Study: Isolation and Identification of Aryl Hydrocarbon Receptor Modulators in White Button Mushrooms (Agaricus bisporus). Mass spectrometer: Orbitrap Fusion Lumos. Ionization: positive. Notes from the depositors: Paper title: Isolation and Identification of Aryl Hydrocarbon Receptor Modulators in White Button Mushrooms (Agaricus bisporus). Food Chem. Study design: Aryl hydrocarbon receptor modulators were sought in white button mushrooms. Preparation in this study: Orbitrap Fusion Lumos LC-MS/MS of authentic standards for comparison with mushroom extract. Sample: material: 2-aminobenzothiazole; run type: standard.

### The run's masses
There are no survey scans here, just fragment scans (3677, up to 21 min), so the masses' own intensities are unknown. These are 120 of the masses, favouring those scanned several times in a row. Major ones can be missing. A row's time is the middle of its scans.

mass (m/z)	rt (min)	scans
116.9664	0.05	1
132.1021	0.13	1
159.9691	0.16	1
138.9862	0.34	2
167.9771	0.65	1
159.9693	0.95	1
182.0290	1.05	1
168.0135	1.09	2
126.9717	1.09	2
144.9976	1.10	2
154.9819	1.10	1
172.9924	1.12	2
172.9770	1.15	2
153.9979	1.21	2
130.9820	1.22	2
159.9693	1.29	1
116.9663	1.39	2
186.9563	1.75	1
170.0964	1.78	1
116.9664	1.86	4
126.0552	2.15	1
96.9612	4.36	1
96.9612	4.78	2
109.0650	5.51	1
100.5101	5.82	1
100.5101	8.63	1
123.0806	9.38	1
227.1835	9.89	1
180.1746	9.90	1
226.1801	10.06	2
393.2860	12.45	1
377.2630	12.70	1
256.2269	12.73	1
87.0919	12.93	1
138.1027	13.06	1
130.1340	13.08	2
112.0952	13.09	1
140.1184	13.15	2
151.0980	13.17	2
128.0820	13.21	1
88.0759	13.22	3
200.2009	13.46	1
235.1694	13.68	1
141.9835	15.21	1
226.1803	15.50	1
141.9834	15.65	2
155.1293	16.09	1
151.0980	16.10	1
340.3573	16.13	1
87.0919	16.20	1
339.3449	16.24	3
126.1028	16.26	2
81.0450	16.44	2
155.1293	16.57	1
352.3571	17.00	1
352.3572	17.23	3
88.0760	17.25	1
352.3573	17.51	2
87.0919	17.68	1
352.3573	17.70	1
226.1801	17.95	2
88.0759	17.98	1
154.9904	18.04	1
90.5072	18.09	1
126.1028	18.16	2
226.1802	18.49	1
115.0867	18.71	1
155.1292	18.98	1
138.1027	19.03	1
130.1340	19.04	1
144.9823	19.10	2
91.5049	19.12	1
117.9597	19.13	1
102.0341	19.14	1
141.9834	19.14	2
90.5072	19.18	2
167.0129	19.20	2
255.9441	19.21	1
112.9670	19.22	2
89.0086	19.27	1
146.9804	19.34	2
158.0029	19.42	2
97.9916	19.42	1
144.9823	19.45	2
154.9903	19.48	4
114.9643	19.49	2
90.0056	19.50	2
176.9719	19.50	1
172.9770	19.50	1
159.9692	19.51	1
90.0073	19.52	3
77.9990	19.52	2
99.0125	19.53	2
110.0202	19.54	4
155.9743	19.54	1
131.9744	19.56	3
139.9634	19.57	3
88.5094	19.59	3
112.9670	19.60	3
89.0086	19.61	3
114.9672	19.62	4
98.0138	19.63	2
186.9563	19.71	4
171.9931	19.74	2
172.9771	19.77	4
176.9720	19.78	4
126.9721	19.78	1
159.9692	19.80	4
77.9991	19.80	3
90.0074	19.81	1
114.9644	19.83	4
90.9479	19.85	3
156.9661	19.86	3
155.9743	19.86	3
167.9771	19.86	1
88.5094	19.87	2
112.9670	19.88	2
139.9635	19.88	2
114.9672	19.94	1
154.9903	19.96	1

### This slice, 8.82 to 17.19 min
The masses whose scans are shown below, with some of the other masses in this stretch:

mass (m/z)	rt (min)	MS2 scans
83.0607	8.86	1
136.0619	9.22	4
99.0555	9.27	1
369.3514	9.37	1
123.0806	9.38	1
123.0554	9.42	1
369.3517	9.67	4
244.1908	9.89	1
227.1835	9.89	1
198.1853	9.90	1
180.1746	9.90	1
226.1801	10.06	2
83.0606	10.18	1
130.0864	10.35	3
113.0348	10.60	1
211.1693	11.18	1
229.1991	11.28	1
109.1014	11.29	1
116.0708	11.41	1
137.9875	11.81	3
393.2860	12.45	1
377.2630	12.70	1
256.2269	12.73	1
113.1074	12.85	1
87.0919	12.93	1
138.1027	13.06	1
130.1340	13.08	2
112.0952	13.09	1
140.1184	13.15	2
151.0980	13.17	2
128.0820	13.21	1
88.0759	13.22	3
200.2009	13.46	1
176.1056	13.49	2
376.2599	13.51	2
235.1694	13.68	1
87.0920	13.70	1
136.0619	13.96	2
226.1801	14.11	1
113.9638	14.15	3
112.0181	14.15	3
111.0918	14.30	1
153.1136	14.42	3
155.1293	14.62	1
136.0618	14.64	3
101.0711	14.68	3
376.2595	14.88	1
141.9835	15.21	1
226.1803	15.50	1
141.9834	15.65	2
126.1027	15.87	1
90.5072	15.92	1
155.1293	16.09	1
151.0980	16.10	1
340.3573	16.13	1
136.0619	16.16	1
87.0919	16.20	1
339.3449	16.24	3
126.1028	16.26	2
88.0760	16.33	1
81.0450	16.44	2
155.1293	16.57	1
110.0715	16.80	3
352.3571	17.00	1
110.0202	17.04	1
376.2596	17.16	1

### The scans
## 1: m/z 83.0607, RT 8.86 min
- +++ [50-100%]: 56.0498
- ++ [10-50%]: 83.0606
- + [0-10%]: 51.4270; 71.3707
Composition C4H7N2+; not identified further. Another ion of the same compound would help confirm this. Estimated probability 0.96.
Annotated peaks: 83.0606 C4H7N2+ (precursor) | 56.0498 C3H6N+

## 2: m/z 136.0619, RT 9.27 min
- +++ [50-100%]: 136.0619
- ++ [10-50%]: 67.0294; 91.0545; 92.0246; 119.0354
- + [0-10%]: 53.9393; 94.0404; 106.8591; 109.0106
Composition C5H6N5+; not identified further. Estimated probability 1.00.
Annotated peaks: 136.0619 C5H6N5+ (precursor) | 119.0354 C5H3N4+ | 94.0404 C4H4N3+ | 92.0246 C4H2N3+ | 67.0294 C3H3N2+

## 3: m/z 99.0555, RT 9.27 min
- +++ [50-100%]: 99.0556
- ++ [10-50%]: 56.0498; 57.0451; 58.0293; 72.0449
Composition C4H7N2O+; not identified further. Estimated probability 0.97.
Annotated peaks: 99.0556 C4H7N2O+ (precursor) | 72.0449 C3H6NO+ | 58.0293 C2H4NO+ | 57.0451 C2H5N2+ | 56.0498 C3H6N+

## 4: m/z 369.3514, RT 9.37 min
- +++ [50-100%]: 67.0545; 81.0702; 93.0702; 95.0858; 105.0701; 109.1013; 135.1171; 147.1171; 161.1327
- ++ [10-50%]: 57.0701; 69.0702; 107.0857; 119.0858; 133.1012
Composition C27H45+; not identified further. Estimated probability 1.00. Likely class: Steroids and steroid derivatives.
Annotated peaks: 161.1327 C12H17+ | 147.1171 C11H15+ | 135.1171 C10H15+ | 133.1012 C10H13+ | 119.0858 C9H11+ | 109.1013 C8H13+ | 107.0857 C8H11+ | 105.0701 C8H9+ | 95.0858 C7H11+ | 93.0702 C7H9+ | 81.0702 C6H9+ | 69.0702 C5H9+ | 67.0545 C5H7+ | 57.0701 C4H9+

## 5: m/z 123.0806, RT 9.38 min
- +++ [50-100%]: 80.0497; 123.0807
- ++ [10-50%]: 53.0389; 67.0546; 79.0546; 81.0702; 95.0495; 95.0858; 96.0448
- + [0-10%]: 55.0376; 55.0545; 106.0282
Ion formula probably C8H11O+. The call may need more than this one scan. Estimated probability 0.84.
Annotated peaks: 123.0807 C8H11O+ (precursor) | 95.0858 C7H11+ | 95.0495 C6H7O+ | 81.0702 C6H9+ | 79.0546 C6H7+ | 67.0546 C5H7+ | 55.0545 C4H7+ | 53.0389 C4H5+

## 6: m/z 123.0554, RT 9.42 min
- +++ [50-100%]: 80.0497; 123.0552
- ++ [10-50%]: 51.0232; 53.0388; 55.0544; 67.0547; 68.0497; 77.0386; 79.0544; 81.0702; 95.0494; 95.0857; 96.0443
Likely Nicotinamide, NC(=O)c1cccnc1 (C6H6N2O, [M+H]+). Estimated probability 0.88. Likely class: Pyridines and derivatives.
Annotated peaks: 123.0552 C6H7N2O+ (precursor) | 96.0443 C5H6NO+ | 80.0497 C5H6N+ | 68.0497 C4H6N+ | 67.0547 C5H7+ | 55.0544 C4H7+ | 53.0388 C4H5+ | 51.0232 C4H3+
Possible structures for C6H6N2O [M+H]+ (probability): Nicotinamide, NC(=O)c1cccnc1 0.88 | none of these 0.12

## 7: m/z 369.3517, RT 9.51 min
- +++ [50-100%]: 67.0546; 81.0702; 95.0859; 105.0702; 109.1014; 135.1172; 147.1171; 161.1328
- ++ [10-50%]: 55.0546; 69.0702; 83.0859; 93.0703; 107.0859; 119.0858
Composition C27H45+; not identified further. Estimated probability 1.00. Likely class: Steroids and steroid derivatives.
Annotated peaks: 161.1328 C12H17+ | 147.1171 C11H15+ | 135.1172 C10H15+ | 119.0858 C9H11+ | 109.1014 C8H13+ | 107.0859 C8H11+ | 105.0702 C8H9+ | 95.0859 C7H11+ | 93.0703 C7H9+ | 83.0859 C6H11+ | 81.0702 C6H9+ | 69.0702 C5H9+ | 67.0546 C5H7+ | 55.0546 C4H7+

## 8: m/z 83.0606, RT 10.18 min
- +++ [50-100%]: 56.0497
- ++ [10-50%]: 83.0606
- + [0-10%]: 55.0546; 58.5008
Composition C4H7N2+; not identified further. Another ion of the same compound would help confirm this. Estimated probability 0.96.
Annotated peaks: 83.0606 C4H7N2+ (precursor) | 56.0497 C3H6N+

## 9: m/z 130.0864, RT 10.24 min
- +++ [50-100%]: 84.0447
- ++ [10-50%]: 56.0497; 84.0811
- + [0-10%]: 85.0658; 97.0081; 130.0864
Ion C6H12NO2+, likely [M+H]+ of C6H11NO2; structure open. Estimated probability 0.89. Likely class: Carboxylic acids and derivatives.
Annotated peaks: 130.0864 C6H12NO2+ (precursor) | 85.0658 C5H9O+ | 84.0811 C5H10N+ | 84.0447 C4H6NO+ | 56.0497 C3H6N+

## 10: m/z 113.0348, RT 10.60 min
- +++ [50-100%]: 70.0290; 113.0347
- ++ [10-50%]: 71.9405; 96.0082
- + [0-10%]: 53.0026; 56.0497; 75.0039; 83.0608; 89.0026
[M+H]+ of C4H4N2O2; best candidate, uncertain: Uracil, O=c1cc[nH]c(=O)[nH]1. Estimated probability 0.70. Likely class: Diazines.
Annotated peaks: 113.0347 C4H5N2O2+ (precursor) | 96.0082 C4H2NO2+ | 70.0290 C3H4NO+ | 53.0026 C3HO+
Possible structures for C4H4N2O2 [M+H]+ (probability): Uracil, O=c1cc[nH]c(=O)[nH]1 0.70 | 4-iminooxazin-3-one, N=c1cco[nH]c1=O 0.04 | none of these 0.26

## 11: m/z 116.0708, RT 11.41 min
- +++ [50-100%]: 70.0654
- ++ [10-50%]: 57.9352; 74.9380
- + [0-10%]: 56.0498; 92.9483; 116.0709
Likely Proline, O=C(O)C1CCCN1 (C5H9NO2, [M+H]+). Estimated probability 0.90. Likely class: Carboxylic acids and derivatives.
Annotated peaks: 116.0709 C5H10NO2+ (precursor) | 70.0654 C4H8N+ pyrrolinium (proline/pyrrolidine immonium) | 56.0498 C3H6N+
Possible structures for C5H9NO2 [M+H]+ (probability): Proline, O=C(O)C1CCCN1 0.90 | none of these 0.10

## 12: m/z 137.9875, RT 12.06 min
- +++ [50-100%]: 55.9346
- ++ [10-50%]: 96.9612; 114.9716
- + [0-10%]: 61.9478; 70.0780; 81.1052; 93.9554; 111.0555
Reads as inorganic or metal-containing ion. Estimated probability 0.80.

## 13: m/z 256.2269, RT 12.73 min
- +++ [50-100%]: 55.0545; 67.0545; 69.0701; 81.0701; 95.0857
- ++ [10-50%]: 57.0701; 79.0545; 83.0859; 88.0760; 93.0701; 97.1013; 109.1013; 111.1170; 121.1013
Ion C15H30NO2+, likely [M+NH4]+ of C15H26O2; structure open. Estimated probability 0.85.
Annotated peaks: 121.1013 C9H13+ | 111.1170 C8H15+ | 109.1013 C8H13+ | 97.1013 C7H13+ | 95.0857 C7H11+ | 93.0701 C7H9+ | 83.0859 C6H11+ | 81.0701 C6H9+ | 79.0545 C6H7+ | 69.0701 C5H9+ | 67.0545 C5H7+ | 57.0701 C4H9+ | 55.0545 C4H7+

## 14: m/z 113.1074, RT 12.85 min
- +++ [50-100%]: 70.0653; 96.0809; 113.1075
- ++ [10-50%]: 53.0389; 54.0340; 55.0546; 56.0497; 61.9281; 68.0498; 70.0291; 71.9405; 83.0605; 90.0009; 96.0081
Ion C6H13N2+, likely [M+H]+ of C6H12N2; structure open. Estimated probability 0.85.
Annotated peaks: 113.1075 C6H13N2+ (precursor) | 96.0809 C6H10N+ | 83.0605 C4H7N2+ | 70.0653 C4H8N+ | 68.0498 C4H6N+ | 56.0497 C3H6N+ | 55.0546 C4H7+ | 54.0340 C3H4N+ | 53.0389 C4H5+

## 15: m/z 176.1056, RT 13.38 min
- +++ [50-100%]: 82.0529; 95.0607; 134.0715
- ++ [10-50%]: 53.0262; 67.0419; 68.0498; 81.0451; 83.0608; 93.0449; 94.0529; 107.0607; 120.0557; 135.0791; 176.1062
Low-mass fragments fit 134.0715 C7H8N3+, 120.0557 C6H6N3+, 107.0607 C6H7N2+, 68.0498 C4H6N+.

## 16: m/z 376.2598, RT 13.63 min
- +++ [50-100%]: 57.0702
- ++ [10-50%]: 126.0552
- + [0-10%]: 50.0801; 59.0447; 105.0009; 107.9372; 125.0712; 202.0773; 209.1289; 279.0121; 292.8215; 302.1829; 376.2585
[M+H]+ of C21H33N3O3; a weak lead is CC(C)(C)C(=O)Nc1cc(NC(=O)C(C)(C)C)cc(NC(=O)C(C)(C)C)c1 or something close to it. Estimated probability 0.50.
Annotated peaks: 376.2585 C21H34N3O3+ (precursor) | 209.1289 C11H17N2O2+ | 126.0552 C6H8NO2+ | 125.0712 C6H9N2O+ | 57.0702 C4H9+
Possible structures for C21H33N3O3 [M+H]+ (probability): CC(C)(C)C(=O)Nc1cc(NC(=O)C(C)(C)C)cc(NC(=O)C(C)(C)C)c1 0.38 | CC(C)CC(=O)Nc1cc(NC(=O)C(C)(C)C)cc(NC(=O)C(C)(C)C)c1 0.07 | CC(C)(C)C(=O)Nc1cccc(NC(=O)C(C)(C)C)c1NC(=O)C(C)(C)C 0.03 | CC(C)(C)C(=O)Nc1ccc(NC(=O)C(C)(C)C)c(NC(=O)C(C)(C)C)c1 0.03 | none of these 0.49

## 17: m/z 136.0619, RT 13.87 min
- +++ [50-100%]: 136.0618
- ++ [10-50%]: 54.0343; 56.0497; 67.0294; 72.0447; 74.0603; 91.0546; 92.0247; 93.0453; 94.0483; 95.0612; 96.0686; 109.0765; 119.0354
Composition C5H6N5+; not identified further.

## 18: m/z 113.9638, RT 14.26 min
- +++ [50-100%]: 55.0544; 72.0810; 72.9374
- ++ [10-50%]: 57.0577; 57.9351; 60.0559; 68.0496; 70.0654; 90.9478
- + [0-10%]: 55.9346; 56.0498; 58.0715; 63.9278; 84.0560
Probably not a sample metabolite as such: iron adduct ion, FeC2H4NO+. Estimated probability 0.97.

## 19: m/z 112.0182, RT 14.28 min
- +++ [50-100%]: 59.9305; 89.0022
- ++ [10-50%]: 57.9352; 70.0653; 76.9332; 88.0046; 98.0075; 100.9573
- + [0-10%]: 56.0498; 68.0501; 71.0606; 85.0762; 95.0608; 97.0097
Reads as inorganic or metal-containing ion. A better scan would help confirm this. Estimated probability 0.78.

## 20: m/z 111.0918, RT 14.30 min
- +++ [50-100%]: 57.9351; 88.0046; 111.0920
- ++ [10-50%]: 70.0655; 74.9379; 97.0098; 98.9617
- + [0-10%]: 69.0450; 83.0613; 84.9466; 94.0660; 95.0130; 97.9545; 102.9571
Ion formula probably C6H11N2+. A better scan would help confirm this. Much of the strong signal is not assigned to this ion.

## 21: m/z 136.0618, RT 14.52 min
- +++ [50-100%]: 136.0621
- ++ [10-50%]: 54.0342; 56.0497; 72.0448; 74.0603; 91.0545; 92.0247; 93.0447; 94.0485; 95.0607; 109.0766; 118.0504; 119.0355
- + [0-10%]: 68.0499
Composition C5H6N5+; not identified further.

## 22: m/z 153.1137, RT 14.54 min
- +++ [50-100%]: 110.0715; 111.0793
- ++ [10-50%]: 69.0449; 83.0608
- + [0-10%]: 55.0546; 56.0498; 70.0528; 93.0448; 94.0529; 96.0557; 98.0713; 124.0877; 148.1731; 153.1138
Ion C7H13N4+, likely [M+H]+ of C7H12N4; structure open. Estimated probability 0.90. Likely class: Azoles.
Annotated peaks: 153.1138 C7H13N4+ (precursor) | 110.0715 C5H8N3+ | 93.0448 C5H5N2+ | 83.0608 C4H7N2+ | 69.0449 C3H5N2+ | 56.0498 C3H6N+ | 55.0546 C4H7+

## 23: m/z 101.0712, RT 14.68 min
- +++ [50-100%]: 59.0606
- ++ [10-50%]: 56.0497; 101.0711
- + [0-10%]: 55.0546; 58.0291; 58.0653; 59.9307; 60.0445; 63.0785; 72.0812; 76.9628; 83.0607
Ion C4H9N2O+, likely [M+H]+ of C4H8N2O; structure open. Estimated probability 0.80. Likely class: Carboxylic acids and derivatives.
Annotated peaks: 101.0711 C4H9N2O+ (precursor) | 83.0607 C4H7N2+ | 60.0445 C2H6NO+ | 59.0606 C2H7N2+ | 58.0653 C3H8N+ | 56.0497 C3H6N+
Possible structures for C4H8N2O [M+H]+ (probability): N-(1-aminoethylidene)acetamide, CC(=O)N=C(C)N 0.20 | N-(methyliminomethyl)acetamide, CN=CNC(C)=O 0.05 | none of these 0.75

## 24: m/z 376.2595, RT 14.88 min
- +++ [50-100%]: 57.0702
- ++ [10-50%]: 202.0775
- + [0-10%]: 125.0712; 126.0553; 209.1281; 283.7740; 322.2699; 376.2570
[M+H]+ of C21H33N3O3; a weak lead is CC(C)(C)C(=O)Nc1cc(NC(=O)C(C)(C)C)cc(NC(=O)C(C)(C)C)c1 or something close to it. Estimated probability 0.50.
Annotated peaks: 376.2570 C21H34N3O3+ (precursor) | 209.1281 C11H17N2O2+ | 202.0775 C16H10+• | 126.0553 C6H8NO2+ | 125.0712 C6H9N2O+ | 57.0702 C4H9+
Possible structures for C21H33N3O3 [M+H]+ (probability): CC(C)(C)C(=O)Nc1cc(NC(=O)C(C)(C)C)cc(NC(=O)C(C)(C)C)c1 0.38 | CC(C)CC(=O)Nc1cc(NC(=O)C(C)(C)C)cc(NC(=O)C(C)(C)C)c1 0.07 | CC(C)(C)C(=O)Nc1cccc(NC(=O)C(C)(C)C)c1NC(=O)C(C)(C)C 0.03 | CC(C)(C)C(=O)Nc1ccc(NC(=O)C(C)(C)C)c(NC(=O)C(C)(C)C)c1 0.03 | none of these 0.49

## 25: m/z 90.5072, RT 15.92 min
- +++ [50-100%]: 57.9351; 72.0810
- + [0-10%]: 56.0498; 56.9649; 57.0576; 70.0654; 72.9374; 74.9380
Not annotated.

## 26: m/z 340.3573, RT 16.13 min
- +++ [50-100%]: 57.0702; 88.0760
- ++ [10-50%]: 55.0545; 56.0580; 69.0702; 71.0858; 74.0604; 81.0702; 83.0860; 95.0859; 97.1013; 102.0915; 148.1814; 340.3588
[M+H]+ of C22H45NO; a weak lead is Docosanamide, CCCCCCCCCCCCCCCCCCCCCC(N)=O or something close to it. Estimated probability 0.60.
Annotated peaks: 340.3588 C22H46NO+ (precursor) | 102.0915 C5H12NO+ | 97.1013 C7H13+ | 95.0859 C7H11+ | 88.0760 C4H10NO+ | 83.0860 C6H11+ | 81.0702 C6H9+ | 74.0604 C3H8NO+ | 71.0858 C5H11+ | 69.0702 C5H9+ | 57.0702 C4H9+ | 55.0545 C4H7+

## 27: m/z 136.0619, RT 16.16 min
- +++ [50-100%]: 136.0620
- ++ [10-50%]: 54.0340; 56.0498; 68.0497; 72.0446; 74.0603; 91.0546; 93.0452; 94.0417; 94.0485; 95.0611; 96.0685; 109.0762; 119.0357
Composition C5H6N5+; not identified further.

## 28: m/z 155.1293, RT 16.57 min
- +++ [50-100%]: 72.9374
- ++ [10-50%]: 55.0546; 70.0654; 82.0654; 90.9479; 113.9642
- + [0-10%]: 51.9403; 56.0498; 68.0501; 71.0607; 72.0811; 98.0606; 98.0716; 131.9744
Ion formula probably C7H15N4+. Much of the strong signal is not assigned to this ion.

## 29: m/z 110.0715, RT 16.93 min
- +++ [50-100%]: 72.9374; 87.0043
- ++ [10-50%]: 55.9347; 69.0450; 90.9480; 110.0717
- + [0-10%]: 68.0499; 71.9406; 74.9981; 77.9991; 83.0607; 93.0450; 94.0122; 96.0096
Composition C5H8N3+; not identified further. Possibly formed in the source. Much of the strong signal is not assigned to this ion.

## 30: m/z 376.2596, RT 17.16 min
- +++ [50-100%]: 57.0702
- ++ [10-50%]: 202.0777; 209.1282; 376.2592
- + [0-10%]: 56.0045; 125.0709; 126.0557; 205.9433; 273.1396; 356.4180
[M+H]+ of C21H33N3O3; a weak lead is CC(C)(C)C(=O)Nc1cc(NC(=O)C(C)(C)C)cc(NC(=O)C(C)(C)C)c1 or something close to it. Estimated probability 0.50.
Annotated peaks: 376.2592 C21H34N3O3+ (precursor) | 209.1282 C11H17N2O2+ | 202.0777 C16H10+• | 126.0557 C6H8NO2+ | 125.0709 C6H9N2O+ | 57.0702 C4H9+
Possible structures for C21H33N3O3 [M+H]+ (probability): CC(C)(C)C(=O)Nc1cc(NC(=O)C(C)(C)C)cc(NC(=O)C(C)(C)C)c1 0.38 | CC(C)CC(=O)Nc1cc(NC(=O)C(C)(C)C)cc(NC(=O)C(C)(C)C)c1 0.07 | CC(C)(C)C(=O)Nc1cccc(NC(=O)C(C)(C)C)c1NC(=O)C(C)(C)C 0.03 | CC(C)(C)C(=O)Nc1ccc(NC(=O)C(C)(C)C)c(NC(=O)C(C)(C)C)c1 0.03 | none of these 0.49

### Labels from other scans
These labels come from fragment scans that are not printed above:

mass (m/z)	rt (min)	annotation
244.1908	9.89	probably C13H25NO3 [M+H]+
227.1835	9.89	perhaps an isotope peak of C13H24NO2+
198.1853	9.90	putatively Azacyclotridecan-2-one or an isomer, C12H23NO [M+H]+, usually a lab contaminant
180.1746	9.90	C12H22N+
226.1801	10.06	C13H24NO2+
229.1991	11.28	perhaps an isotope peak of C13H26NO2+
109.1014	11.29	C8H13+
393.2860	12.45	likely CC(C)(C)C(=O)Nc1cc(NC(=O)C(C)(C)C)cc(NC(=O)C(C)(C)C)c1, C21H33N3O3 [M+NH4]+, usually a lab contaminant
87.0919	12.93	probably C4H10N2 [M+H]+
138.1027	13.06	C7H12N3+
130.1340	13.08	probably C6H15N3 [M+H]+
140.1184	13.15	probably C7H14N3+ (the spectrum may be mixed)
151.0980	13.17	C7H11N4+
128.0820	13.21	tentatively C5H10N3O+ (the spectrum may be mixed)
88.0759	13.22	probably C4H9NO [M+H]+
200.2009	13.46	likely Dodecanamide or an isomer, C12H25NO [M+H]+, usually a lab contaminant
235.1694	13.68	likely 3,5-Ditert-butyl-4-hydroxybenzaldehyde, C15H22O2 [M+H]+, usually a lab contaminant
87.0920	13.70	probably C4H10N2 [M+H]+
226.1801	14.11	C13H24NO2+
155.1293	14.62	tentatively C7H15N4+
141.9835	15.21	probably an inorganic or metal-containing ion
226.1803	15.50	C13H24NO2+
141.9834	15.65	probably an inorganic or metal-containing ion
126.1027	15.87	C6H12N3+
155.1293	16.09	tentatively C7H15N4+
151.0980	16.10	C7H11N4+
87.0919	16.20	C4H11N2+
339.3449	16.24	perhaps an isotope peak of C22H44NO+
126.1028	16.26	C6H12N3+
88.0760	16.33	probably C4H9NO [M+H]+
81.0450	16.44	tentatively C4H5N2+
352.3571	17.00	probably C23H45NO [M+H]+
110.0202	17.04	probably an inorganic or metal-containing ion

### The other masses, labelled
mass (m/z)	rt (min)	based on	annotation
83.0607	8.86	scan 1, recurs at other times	probably C4H7N2+ (perhaps background, or a peak's tail)
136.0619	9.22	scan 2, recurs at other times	C5H6N5+ (perhaps background, or a peak's tail)
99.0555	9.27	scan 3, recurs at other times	C4H7N2O+ (perhaps background, or a peak's tail)
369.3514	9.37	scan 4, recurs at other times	C27H45+ (perhaps background, or a peak's tail)
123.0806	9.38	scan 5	tentatively C8H11O+
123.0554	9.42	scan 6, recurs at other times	likely Nicotinamide, C6H6N2O [M+H]+ (perhaps background, or a peak's tail)
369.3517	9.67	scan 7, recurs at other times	C27H45+ (perhaps background, or a peak's tail)
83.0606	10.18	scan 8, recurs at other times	probably C4H7N2+ (perhaps background, or a peak's tail)
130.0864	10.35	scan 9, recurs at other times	probably C6H11NO2 [M+H]+ (perhaps background, or a peak's tail)
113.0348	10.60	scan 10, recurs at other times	tentatively Uracil, C4H4N2O2 [M+H]+ (perhaps background, or a peak's tail)
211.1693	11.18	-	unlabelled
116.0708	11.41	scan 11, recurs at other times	likely Proline, C5H9NO2 [M+H]+ (perhaps background, or a peak's tail)
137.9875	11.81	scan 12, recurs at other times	probably an inorganic or metal-containing ion (perhaps background, or a peak's tail)
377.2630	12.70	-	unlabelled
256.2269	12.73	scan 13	probably C15H26O2 [M+NH4]+
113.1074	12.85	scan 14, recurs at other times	probably C6H12N2 [M+H]+ (perhaps background, or a peak's tail)
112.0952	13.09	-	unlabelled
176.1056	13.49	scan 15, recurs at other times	unlabelled (perhaps background, or a peak's tail)
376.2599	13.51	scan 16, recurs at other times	tentatively CC(C)(C)C(=O)Nc1cc(NC(=O)C(C)(C)C)cc(NC(=O)C(C)(C)C)c1 or an isomer, C21H33N3O3 [M+H]+, usually a lab contaminant (perhaps background, or a peak's tail)
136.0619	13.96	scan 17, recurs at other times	probably C5H6N5+ (perhaps background, or a peak's tail)
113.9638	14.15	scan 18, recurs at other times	probably an iron adduct ion (perhaps background, or a peak's tail)
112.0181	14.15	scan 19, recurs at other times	probably an inorganic or metal-containing ion (perhaps background, or a peak's tail)
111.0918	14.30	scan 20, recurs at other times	tentatively C6H11N2+ (the spectrum may be mixed) (perhaps background, or a peak's tail)
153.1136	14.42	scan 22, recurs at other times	probably C7H12N4 [M+H]+ (perhaps background, or a peak's tail)
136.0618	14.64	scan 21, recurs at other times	probably C5H6N5+ (perhaps background, or a peak's tail)
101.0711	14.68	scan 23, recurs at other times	probably C4H8N2O [M+H]+ (perhaps background, or a peak's tail)
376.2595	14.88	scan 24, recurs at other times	tentatively CC(C)(C)C(=O)Nc1cc(NC(=O)C(C)(C)C)cc(NC(=O)C(C)(C)C)c1 or an isomer, C21H33N3O3 [M+H]+, usually a lab contaminant (perhaps background, or a peak's tail)
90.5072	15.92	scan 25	unlabelled
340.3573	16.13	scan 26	tentatively Docosanamide or an isomer, C22H45NO [M+H]+, usually a lab contaminant
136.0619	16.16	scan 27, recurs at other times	probably C5H6N5+ (perhaps background, or a peak's tail)
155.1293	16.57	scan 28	tentatively C7H15N4+ (the spectrum may be mixed)
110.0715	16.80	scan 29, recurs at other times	probably C5H8N3+ (the spectrum may be mixed) (perhaps background, or a peak's tail)
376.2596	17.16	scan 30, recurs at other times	tentatively CC(C)(C)C(=O)Nc1cc(NC(=O)C(C)(C)C)cc(NC(=O)C(C)(C)C)c1 or an isomer, C21H33N3O3 [M+H]+, usually a lab contaminant (perhaps background, or a peak's tail)